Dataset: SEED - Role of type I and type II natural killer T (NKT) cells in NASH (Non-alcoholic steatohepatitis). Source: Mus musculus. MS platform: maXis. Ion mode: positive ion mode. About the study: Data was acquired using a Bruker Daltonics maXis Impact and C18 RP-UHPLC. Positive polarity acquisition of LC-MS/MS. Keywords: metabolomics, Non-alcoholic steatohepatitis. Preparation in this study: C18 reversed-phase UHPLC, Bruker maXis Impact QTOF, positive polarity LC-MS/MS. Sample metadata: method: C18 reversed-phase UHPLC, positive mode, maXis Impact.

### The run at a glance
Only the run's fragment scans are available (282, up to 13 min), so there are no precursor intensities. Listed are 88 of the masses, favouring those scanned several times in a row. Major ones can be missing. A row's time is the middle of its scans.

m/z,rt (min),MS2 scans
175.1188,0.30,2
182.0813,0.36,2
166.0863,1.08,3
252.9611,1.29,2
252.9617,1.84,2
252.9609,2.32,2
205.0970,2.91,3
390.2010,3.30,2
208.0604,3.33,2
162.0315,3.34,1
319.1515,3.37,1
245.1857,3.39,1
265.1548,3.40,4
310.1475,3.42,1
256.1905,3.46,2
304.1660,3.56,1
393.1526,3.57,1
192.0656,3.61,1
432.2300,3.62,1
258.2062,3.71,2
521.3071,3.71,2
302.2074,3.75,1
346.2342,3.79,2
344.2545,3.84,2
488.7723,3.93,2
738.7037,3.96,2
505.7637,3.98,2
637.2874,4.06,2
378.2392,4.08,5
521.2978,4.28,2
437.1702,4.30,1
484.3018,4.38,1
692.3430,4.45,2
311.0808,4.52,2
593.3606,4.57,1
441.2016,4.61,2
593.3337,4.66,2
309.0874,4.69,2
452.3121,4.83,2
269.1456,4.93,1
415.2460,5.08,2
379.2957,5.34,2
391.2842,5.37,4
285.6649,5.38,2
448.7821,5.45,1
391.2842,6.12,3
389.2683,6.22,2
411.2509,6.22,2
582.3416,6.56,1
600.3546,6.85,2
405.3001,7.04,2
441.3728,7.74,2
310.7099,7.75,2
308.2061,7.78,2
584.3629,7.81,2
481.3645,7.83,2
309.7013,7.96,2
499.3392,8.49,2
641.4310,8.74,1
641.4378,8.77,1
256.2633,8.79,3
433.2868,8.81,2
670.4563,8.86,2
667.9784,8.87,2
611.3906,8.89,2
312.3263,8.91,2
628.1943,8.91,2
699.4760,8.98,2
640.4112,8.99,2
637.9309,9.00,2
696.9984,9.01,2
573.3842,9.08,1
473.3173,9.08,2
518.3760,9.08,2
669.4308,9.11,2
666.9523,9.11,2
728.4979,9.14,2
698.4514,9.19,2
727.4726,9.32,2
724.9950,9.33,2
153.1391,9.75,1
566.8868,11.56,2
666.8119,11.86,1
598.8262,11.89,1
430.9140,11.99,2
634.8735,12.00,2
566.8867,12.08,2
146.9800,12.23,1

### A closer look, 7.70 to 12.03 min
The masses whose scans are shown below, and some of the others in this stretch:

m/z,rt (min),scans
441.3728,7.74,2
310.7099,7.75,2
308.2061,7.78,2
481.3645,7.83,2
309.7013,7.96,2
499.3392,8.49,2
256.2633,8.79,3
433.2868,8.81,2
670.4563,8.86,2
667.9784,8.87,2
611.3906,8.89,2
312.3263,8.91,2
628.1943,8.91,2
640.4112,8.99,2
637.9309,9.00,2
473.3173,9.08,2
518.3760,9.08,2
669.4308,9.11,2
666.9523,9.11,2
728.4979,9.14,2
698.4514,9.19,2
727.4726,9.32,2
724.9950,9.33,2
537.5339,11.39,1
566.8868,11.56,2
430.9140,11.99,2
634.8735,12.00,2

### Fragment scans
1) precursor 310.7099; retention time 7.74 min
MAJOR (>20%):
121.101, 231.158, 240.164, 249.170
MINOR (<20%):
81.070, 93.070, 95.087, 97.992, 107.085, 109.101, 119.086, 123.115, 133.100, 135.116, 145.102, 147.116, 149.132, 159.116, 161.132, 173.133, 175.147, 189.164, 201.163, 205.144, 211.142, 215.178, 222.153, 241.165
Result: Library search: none. No formula scored well. By mass alone: 109.101 C8H13+, 93.070 C7H9+, 81.070 C6H9+.

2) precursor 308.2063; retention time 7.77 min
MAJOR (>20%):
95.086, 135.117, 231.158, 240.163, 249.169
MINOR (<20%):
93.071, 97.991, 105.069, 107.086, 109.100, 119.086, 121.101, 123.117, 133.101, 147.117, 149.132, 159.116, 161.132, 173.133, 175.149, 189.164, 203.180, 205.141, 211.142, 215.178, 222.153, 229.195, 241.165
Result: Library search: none. No formula scored well. By mass alone: 173.133 C13H17+, 147.117 C11H15+, 135.117 C10H15+, 121.101 C9H13+, 119.086 C9H11+, 107.086 C8H11+, 105.069 C8H9+, 95.086 C7H11+.

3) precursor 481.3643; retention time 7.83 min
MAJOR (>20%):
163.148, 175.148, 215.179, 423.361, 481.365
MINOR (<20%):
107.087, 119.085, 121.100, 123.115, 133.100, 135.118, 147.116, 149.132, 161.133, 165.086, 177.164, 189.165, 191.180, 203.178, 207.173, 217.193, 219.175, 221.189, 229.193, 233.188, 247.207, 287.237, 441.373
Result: Likely formula C30H50O3 ([M+Na]+, ion C30H50NaO3+).
Assigned peaks:
  107.087 = C8H11+
  119.085 = C9H11+
  121.100 = C9H13+
  147.116 = C11H15+
  149.132 = C11H17+
  161.133 = C12H17+
  163.148 = C12H19+
  175.148 = C13H19+
  177.164 = C13H21+
  191.180 = C14H23+
  207.173 = C12H24NaO+
  215.179 = C16H23+
  219.175 = C15H23O+
  221.189 = C15H25O+
  233.188 = C14H26NaO+
  287.237 = C20H31O+ (C10H19NaO2 lost)
  441.373 = C30H49O2+ (HNaO lost)
  481.365 = C30H50NaO3+ precursor

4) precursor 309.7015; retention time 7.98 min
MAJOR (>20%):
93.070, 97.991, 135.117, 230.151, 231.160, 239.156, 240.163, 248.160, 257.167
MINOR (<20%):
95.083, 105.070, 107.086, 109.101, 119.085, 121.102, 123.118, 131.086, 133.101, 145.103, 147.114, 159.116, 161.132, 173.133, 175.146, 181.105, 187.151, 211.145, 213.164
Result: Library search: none. No formula scored well. By mass alone: 109.101 C8H13+, 105.070 C8H9+, 93.070 C7H9+.

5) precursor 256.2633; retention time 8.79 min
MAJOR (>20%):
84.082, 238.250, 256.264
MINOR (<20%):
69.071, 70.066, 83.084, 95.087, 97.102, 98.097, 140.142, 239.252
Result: The ion is C16H34NO+. This scan alone may not settle the call.

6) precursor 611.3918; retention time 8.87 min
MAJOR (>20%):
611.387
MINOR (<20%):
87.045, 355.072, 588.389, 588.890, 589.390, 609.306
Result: Reads as siloxane background ion. This scan alone may not settle the call.

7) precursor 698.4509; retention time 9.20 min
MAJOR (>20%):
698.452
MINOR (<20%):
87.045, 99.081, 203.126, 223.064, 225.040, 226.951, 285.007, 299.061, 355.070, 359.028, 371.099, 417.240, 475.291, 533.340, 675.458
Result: Reads as siloxane background ion.

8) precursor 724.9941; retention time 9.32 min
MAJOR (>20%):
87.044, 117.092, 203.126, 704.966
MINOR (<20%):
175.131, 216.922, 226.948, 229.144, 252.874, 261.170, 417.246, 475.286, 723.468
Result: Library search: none. No formula scored well. By mass alone: 117.092 C6H13O2+, 87.044 C4H7O2+.

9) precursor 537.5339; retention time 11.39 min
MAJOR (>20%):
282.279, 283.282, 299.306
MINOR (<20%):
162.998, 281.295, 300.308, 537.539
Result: [M+H]+ of C34H68N2O2; a weak lead is N-[2-(hexadecanoylamino)ethyl]hexadecanamide, CCCCCCCCCCCCCCCC(=O)NCCNC(=O)CCCCCCCCCCCCCCC or something close to it.
Assigned peaks:
  281.295 = C18H37N2+
  282.279 = C18H36NO+
  299.306 = C18H39N2O+
  537.539 = C34H69N2O2+ precursor

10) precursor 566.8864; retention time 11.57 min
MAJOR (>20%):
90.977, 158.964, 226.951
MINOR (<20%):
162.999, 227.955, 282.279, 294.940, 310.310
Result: Reads as salt cluster ion.

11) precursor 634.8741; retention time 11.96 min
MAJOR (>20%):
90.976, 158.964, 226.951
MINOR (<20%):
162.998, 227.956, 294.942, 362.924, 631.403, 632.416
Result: Reads as salt cluster ion.

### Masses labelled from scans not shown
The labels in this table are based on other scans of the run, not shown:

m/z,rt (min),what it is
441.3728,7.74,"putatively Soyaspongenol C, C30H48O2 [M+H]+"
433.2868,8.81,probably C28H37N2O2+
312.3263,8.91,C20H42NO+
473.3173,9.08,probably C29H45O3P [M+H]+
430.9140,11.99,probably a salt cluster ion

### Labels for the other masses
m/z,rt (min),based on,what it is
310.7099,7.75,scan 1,unassigned
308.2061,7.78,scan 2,unassigned
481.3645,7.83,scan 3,probably C30H50O3 [M+Na]+
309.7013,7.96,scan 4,unassigned
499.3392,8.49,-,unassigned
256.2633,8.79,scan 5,probably C16H34NO+
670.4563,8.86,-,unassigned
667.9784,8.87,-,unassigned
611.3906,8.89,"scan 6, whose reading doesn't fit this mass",unassigned
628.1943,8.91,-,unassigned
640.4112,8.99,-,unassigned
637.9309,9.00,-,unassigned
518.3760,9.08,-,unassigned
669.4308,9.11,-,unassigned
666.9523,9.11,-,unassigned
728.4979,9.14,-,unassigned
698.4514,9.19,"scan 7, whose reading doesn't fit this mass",unassigned
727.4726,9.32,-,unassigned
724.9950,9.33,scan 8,unassigned
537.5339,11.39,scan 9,"tentatively N-[2-(hexadecanoylamino)ethyl]hexadecanamide or an isomer, C34H68N2O2 [M+H]+, usually a lab contaminant"
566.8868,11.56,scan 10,probably a salt cluster ion
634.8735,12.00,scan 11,probably a salt cluster ion